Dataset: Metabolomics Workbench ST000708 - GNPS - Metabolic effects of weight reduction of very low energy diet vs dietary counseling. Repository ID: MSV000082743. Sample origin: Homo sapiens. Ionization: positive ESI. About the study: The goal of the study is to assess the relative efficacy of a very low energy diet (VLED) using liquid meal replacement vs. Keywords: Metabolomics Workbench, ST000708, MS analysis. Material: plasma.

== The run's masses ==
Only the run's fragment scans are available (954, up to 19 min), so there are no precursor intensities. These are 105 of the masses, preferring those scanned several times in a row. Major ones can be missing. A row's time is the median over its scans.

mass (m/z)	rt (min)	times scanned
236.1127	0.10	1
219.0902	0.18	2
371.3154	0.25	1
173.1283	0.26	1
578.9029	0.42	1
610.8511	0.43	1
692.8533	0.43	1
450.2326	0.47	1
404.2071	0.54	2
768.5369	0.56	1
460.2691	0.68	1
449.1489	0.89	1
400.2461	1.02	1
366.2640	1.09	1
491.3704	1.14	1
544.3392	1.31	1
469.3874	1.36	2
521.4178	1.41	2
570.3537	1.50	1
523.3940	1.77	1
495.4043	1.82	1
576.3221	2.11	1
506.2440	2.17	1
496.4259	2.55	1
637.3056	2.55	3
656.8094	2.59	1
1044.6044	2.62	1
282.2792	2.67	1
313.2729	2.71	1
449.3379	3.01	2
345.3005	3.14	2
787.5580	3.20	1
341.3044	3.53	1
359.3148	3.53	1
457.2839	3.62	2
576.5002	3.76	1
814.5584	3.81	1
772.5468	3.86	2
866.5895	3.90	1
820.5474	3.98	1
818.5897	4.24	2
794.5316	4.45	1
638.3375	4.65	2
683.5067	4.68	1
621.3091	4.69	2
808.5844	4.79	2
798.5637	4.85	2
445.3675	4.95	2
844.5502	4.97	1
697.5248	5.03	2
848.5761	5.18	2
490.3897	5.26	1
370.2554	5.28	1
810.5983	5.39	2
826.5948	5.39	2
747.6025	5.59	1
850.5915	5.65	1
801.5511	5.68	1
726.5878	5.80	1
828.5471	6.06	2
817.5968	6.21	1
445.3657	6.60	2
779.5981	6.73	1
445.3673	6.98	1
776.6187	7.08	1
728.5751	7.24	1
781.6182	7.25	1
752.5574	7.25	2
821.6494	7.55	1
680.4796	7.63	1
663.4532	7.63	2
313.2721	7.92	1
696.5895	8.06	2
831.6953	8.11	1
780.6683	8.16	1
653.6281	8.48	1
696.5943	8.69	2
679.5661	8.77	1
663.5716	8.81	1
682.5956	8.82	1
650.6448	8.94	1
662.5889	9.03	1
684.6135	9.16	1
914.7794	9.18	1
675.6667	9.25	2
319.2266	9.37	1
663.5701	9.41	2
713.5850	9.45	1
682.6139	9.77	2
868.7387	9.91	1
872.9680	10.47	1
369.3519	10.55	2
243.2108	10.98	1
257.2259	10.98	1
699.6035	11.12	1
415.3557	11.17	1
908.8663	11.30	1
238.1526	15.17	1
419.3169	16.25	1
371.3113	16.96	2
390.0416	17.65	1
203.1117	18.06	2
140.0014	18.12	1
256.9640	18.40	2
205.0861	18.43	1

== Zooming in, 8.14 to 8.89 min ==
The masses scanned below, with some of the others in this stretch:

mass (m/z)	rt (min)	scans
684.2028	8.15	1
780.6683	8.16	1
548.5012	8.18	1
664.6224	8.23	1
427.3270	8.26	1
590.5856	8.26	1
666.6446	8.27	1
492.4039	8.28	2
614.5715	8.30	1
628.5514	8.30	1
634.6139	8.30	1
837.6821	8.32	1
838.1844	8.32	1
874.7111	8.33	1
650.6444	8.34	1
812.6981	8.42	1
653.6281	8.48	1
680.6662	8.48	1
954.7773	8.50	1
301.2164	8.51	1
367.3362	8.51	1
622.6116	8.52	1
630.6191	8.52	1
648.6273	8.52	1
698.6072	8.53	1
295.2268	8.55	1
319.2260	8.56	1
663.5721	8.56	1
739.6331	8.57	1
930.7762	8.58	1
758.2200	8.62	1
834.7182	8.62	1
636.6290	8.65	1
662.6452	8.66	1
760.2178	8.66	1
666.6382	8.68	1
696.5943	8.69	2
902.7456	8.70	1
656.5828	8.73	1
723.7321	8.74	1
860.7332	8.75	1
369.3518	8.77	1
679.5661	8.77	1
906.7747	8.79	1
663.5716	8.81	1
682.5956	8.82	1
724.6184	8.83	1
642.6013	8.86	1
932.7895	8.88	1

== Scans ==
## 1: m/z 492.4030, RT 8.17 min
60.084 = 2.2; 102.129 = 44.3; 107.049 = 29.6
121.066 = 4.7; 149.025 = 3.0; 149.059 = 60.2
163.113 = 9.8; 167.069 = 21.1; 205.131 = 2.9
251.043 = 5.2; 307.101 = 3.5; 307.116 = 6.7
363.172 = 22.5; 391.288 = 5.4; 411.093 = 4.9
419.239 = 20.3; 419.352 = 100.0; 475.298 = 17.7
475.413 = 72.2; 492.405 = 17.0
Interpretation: Ion formula probably C30H54NO4+. The call may need more than this one scan. Estimated probability 0.59.
Annotated peaks:
- m/z 492.405 C30H54NO4+ precursor
- m/z 419.352 C27H47O3+ loss of C3H7NO
- m/z 167.069 C9H11O3+
- m/z 149.059 C9H9O2+
- m/z 107.049 C7H7O+

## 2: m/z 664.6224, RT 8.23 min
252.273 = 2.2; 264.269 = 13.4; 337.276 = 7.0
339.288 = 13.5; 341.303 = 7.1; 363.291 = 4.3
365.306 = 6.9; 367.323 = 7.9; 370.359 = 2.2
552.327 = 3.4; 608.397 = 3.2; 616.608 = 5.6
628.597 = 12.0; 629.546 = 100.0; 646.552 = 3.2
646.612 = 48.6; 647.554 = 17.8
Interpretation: Ion formula probably C42H82NO4+.

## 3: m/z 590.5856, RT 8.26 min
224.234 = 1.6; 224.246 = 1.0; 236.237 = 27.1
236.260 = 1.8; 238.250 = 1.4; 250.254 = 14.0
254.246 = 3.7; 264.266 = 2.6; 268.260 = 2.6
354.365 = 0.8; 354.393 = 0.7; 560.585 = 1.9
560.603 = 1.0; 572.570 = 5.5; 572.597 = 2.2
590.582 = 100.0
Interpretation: Ranked ion formulas (unconfirmed): C39H76NO2+ 0.24.

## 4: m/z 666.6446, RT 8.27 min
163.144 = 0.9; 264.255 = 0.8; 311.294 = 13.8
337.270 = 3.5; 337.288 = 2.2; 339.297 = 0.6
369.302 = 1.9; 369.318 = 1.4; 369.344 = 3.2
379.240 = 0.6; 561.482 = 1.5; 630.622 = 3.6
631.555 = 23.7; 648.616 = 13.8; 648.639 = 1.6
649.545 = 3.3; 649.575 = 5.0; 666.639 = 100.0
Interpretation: Ion formula probably C42H84NO4+. A better scan would help confirm this.

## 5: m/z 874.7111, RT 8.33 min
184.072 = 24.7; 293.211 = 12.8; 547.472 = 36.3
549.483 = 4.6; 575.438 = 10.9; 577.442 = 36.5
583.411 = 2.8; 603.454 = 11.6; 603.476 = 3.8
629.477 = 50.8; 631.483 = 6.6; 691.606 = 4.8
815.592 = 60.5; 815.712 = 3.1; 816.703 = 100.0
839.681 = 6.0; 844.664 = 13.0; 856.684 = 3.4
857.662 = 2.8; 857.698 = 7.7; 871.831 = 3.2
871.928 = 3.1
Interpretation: Ion formula C53H96NO8+; adduct and structure open. Estimated probability 0.96. Class: Glycerolipids. A better scan would help confirm this.
Annotated peaks:
- m/z 844.664 C51H90NO8+ loss of C2H6
- m/z 839.681 C53H91O7+ loss of H2O + NH3
- m/z 816.703 C51H94NO6+ loss of C2H2O2
- m/z 691.606 C40H83O8+
- m/z 629.477 C39H65O6+
- m/z 547.472 C35H63O4+
- m/z 293.211 C18H29O3+

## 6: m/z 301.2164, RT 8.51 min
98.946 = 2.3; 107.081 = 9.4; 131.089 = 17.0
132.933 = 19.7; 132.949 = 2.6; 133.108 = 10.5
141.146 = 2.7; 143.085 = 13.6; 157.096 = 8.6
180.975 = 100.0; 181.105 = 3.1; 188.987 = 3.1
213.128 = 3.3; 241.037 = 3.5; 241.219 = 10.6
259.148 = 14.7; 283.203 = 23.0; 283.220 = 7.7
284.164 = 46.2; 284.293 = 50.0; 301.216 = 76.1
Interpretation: C20H29O2+; most likely C20H28O2 as [M+H]+. No structure assigned.

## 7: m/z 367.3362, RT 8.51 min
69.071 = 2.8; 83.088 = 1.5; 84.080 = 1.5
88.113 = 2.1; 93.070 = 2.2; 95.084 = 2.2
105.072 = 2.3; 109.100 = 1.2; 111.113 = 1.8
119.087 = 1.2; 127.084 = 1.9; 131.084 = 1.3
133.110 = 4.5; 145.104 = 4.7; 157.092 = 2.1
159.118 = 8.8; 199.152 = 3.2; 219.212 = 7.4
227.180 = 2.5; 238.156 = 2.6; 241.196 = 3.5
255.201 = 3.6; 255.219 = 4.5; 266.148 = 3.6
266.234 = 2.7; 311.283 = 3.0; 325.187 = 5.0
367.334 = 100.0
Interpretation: Low-mass fragments fit 93.070 C7H9+, 84.080 C5H10N+, 69.071 C5H9+.

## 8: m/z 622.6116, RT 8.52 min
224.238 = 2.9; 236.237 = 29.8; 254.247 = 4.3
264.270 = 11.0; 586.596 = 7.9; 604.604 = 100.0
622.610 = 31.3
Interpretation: Tentatively the lipid Cer 40:1;O2 (C40H79NO3, [M+H]+). Estimated probability 0.56.
Annotated peaks:
- m/z 622.610 C40H80NO3+ precursor
- m/z 604.604 C40H78NO2+ loss of H2O
- m/z 586.596 C40H76NO+ loss of 2 H2O
- m/z 264.270 C18H34N+
- m/z 254.247 C16H32NO+
- m/z 236.237 C16H30N+

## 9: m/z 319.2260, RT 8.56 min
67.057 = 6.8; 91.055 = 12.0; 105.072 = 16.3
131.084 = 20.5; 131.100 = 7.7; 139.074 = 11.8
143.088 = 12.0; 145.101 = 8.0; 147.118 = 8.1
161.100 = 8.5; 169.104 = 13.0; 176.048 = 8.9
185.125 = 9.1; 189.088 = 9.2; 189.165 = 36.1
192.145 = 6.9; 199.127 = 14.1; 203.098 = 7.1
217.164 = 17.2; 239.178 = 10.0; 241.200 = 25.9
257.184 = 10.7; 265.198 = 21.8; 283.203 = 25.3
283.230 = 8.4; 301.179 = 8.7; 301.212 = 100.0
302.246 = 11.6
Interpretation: Neutral losses: 2 H2O to 283.203. Low-mass fragments fit 145.101 C11H13+, 91.055 C7H7+.

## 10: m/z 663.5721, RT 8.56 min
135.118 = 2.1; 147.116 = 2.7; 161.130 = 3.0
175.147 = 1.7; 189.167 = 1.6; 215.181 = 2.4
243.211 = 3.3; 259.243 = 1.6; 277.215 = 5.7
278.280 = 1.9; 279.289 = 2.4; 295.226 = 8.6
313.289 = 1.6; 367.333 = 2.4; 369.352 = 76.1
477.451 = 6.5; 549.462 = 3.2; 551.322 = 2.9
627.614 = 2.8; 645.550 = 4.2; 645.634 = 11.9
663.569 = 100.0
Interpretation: C45H75O3+; most likely C45H74O3 as [M+H]+. No structure assigned. Estimated probability 0.94. Class: Steroids and steroid derivatives.
Annotated peaks:
- m/z 663.569 C45H75O3+ precursor
- m/z 369.352 C27H45+
- m/z 295.226 C18H31O3+
- m/z 277.215 C18H29O2+
- m/z 243.211 C18H27+

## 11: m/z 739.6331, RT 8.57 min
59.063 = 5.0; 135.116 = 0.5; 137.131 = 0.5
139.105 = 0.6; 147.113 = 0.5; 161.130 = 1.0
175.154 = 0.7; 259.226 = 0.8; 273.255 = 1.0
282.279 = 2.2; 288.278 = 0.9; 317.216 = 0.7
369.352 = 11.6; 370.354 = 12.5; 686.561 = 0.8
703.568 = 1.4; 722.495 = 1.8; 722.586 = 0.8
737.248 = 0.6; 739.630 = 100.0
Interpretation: Ion formula C47H83N2O4+; adduct and structure open. Another ion of the same compound would help confirm this. Estimated probability 0.94.
Annotated peaks:
- m/z 739.630 C47H83N2O4+ precursor
- m/z 369.352 C27H45+
- m/z 282.279 C18H36NO+
- m/z 259.226 C15H31O3+
- m/z 147.113 C6H15N2O2+
- m/z 135.116 C10H15+

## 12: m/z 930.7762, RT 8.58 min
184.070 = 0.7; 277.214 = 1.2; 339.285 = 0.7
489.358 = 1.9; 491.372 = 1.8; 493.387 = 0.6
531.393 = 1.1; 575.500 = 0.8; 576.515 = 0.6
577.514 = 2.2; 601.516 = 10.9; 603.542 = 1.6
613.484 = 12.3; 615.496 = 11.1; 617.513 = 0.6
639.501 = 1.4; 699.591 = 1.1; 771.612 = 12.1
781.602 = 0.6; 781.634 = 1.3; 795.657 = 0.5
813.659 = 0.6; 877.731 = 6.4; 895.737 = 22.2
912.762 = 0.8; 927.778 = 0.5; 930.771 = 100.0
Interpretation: C57H104NO8+; most likely C57H100O8 as [M+NH4]+. No structure assigned. Estimated probability 0.94. Class: Glycerolipids.
Annotated peaks:
- m/z 930.771 C57H104NO8+ precursor
- m/z 895.737 C57H99O7+ loss of H2O + NH3
- m/z 877.731 C57H97O6+ loss of 2 H2O + NH3
- m/z 771.612 C48H83O7+
- m/z 699.591 C45H79O5+
- m/z 615.496 C39H67O5+
- m/z 613.484 C39H65O5+
- m/z 601.516 C39H69O4+
- m/z 491.372 C30H51O5+
- m/z 489.358 C30H49O5+

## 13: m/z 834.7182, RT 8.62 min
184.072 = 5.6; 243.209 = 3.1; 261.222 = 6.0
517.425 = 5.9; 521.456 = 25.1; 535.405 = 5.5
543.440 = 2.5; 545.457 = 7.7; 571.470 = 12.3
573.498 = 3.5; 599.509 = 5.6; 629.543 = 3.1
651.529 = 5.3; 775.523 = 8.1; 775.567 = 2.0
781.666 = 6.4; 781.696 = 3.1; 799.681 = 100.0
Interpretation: Ion formula probably C51H96NO7+.
Annotated peaks:
- m/z 799.681 C51H91O6+ loss of H2O + NH3
- m/z 781.666 C51H89O5+ loss of 2 H2O + NH3
- m/z 545.457 C35H61O4+
- m/z 521.456 C33H61O4+
- m/z 517.425 C33H57O4+
- m/z 261.222 C18H29O+

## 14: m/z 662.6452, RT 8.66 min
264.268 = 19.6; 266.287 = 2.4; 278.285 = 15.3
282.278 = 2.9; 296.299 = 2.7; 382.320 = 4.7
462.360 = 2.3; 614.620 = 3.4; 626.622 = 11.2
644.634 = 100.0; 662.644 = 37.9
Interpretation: Tentatively the lipid Cer 43:2;O2 (C43H83NO3, [M+H]+). Estimated probability 0.58.
Annotated peaks:
- m/z 662.644 C43H84NO3+ precursor
- m/z 644.634 C43H82NO2+ loss of H2O
- m/z 626.622 C43H80NO+ loss of 2 H2O
- m/z 278.285 C19H36N+
- m/z 264.268 C18H34N+

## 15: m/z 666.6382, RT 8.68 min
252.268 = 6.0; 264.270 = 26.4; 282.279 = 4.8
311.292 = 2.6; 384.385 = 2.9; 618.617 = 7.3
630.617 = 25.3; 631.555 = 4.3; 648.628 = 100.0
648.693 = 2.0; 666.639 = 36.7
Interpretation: Lipid Cer 42:1;O3 (C42H83NO4, [M+H]+); chains and positions are not fixed. Estimated probability 0.99.
Annotated peaks:
- m/z 666.639 C42H84NO4+ precursor
- m/z 648.628 C42H82NO3+ loss of H2O
- m/z 630.617 C42H80NO2+ loss of 2 H2O
- m/z 618.617 C41H80NO2+ loss of CH4O2
- m/z 282.279 C18H36NO+
- m/z 264.270 C18H34N+
- m/z 252.268 C17H34N+

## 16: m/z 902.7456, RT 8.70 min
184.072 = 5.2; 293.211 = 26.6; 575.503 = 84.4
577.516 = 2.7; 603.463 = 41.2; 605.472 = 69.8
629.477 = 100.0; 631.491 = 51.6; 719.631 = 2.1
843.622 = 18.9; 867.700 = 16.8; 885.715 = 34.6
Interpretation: Ion formula probably C55H100NO8+.
Annotated peaks:
- m/z 885.715 C55H97O8+ loss of NH3
- m/z 631.491 C39H67O6+
- m/z 629.477 C39H65O6+
- m/z 603.463 C37H63O6+
- m/z 575.503 C37H67O4+
- m/z 293.211 C18H29O3+

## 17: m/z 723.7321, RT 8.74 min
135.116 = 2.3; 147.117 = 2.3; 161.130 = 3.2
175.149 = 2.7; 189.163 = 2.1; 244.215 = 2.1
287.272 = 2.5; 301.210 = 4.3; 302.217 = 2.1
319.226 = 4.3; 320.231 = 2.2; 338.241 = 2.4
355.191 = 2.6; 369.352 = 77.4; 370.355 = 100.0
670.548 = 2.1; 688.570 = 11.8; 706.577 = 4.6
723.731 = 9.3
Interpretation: Ranked ion formulas (unconfirmed): C46H95N2O3+ 0.59. If right, neutral C46H94N2O3, [M+H]+.

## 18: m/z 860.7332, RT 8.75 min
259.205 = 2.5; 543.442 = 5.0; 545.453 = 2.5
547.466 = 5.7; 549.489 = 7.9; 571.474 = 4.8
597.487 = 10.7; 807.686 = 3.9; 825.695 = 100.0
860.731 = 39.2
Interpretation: C53H98NO7+; most likely C53H94O7 as [M+NH4]+. No structure assigned. Estimated probability 0.95. Class: Glycerolipids.
Annotated peaks:
- m/z 860.731 C53H98NO7+ precursor
- m/z 825.695 C53H93O6+ loss of H2O + NH3
- m/z 571.474 C37H63O4+
- m/z 549.489 C35H65O4+
- m/z 543.442 C35H59O4+

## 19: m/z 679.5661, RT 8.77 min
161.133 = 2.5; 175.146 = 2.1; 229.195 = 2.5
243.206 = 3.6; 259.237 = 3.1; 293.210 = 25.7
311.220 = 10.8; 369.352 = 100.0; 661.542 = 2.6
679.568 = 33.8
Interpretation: Ion formula C45H75O4+; adduct and structure open. Estimated probability 0.98. Class: Steroids and steroid derivatives.
Annotated peaks:
- m/z 679.568 C45H75O4+ precursor
- m/z 369.352 C27H45+
- m/z 311.220 C18H31O4+
- m/z 293.210 C18H29O3+

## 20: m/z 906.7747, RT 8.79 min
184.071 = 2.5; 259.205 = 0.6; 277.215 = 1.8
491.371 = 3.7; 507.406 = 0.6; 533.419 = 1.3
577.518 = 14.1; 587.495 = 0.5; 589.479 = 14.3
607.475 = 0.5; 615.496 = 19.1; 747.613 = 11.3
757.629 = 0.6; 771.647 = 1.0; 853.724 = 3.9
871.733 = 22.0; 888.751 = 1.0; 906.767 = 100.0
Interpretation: [M+NH4]+ of C55H100O8. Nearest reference: TG 52:3;O2; the fit is partial. Only the total of carbons and double bonds is known. Class: triacylglycerol.
Annotated peaks:
- m/z 906.767 C55H104NO8+ precursor
- m/z 871.733 C55H99O7+ loss of H2O + NH3
- m/z 577.518 C37H69O4+
- m/z 533.419 C33H57O5+
- m/z 277.215 C18H29O2+

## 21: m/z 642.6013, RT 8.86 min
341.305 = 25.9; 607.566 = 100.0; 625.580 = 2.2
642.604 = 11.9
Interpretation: Ion formula probably C39H80NO5+.
Annotated peaks:
- m/z 642.604 C39H80NO5+ precursor
- m/z 607.566 C39H75O4+ loss of H2O + NH3
- m/z 341.305 C21H41O3+

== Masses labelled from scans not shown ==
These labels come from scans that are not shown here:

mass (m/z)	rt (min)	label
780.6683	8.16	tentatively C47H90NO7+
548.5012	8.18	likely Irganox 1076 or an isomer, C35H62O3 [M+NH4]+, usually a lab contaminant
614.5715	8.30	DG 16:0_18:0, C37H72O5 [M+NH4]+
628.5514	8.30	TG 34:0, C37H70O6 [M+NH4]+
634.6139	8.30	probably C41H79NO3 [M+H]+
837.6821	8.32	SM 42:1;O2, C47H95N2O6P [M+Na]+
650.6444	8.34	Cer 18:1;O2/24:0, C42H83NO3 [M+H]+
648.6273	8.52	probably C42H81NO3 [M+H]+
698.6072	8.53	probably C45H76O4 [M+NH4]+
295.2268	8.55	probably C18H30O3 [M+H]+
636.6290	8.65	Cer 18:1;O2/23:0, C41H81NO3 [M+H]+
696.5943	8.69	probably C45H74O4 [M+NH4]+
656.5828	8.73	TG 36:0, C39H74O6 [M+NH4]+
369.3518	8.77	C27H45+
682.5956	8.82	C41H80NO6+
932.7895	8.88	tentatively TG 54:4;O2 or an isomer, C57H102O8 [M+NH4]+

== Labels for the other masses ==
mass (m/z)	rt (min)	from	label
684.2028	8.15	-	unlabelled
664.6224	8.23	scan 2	tentatively C42H82NO4+
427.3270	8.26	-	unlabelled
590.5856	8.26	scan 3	unlabelled
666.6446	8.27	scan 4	tentatively C42H84NO4+
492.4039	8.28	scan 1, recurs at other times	tentatively C30H54NO4+ (perhaps background, or a peak's tail)
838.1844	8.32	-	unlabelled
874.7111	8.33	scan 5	probably C53H96NO8+
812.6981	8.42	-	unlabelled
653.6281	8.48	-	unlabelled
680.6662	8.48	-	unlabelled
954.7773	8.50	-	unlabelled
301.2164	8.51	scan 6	probably C20H28O2 [M+H]+
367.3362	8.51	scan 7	unlabelled
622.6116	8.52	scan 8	tentatively Cer 40:1;O2, C40H79NO3 [M+H]+
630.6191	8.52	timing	probably [M+H-H2O]+ of the molecule that gives 648.6273 (C42H81NO3)
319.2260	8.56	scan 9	unlabelled
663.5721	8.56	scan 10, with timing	probably [M+H-H2O]+ of the molecule that gives 698.6072 (C45H76O4)
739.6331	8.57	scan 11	probably C47H83N2O4+
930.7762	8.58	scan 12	probably C57H100O8 [M+NH4]+
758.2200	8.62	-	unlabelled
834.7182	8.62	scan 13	tentatively C51H96NO7+
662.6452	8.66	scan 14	tentatively Cer 43:2;O2, C43H83NO3 [M+H]+
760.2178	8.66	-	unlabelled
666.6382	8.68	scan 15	Cer 42:1;O3, C42H83NO4 [M+H]+
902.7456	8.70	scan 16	tentatively C55H100NO8+
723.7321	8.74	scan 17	unlabelled
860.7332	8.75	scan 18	probably C53H94O7 [M+NH4]+
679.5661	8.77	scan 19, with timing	probably [M+H]+ of the molecule that gives 696.5943 (C45H74O4)
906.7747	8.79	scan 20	tentatively TG 52:3;O2 or an isomer, C55H100O8 [M+NH4]+
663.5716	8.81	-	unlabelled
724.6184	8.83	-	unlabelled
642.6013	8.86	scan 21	tentatively C39H80NO5+

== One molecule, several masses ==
- At 8.52 min, 2 masses probably come from one molecule, C42H81NO3: 648.6273 [M+H]+ and 630.6191 [M+H-H2O]+.
- At 8.53 min, 2 masses probably come from one molecule, C45H76O4: 698.6072 [M+NH4]+ and 663.5721 [M+H-H2O]+.
- At 8.69 min, 2 masses probably come from one molecule, C45H74O4: 696.5943 [M+NH4]+ and 679.5661 [M+H]+.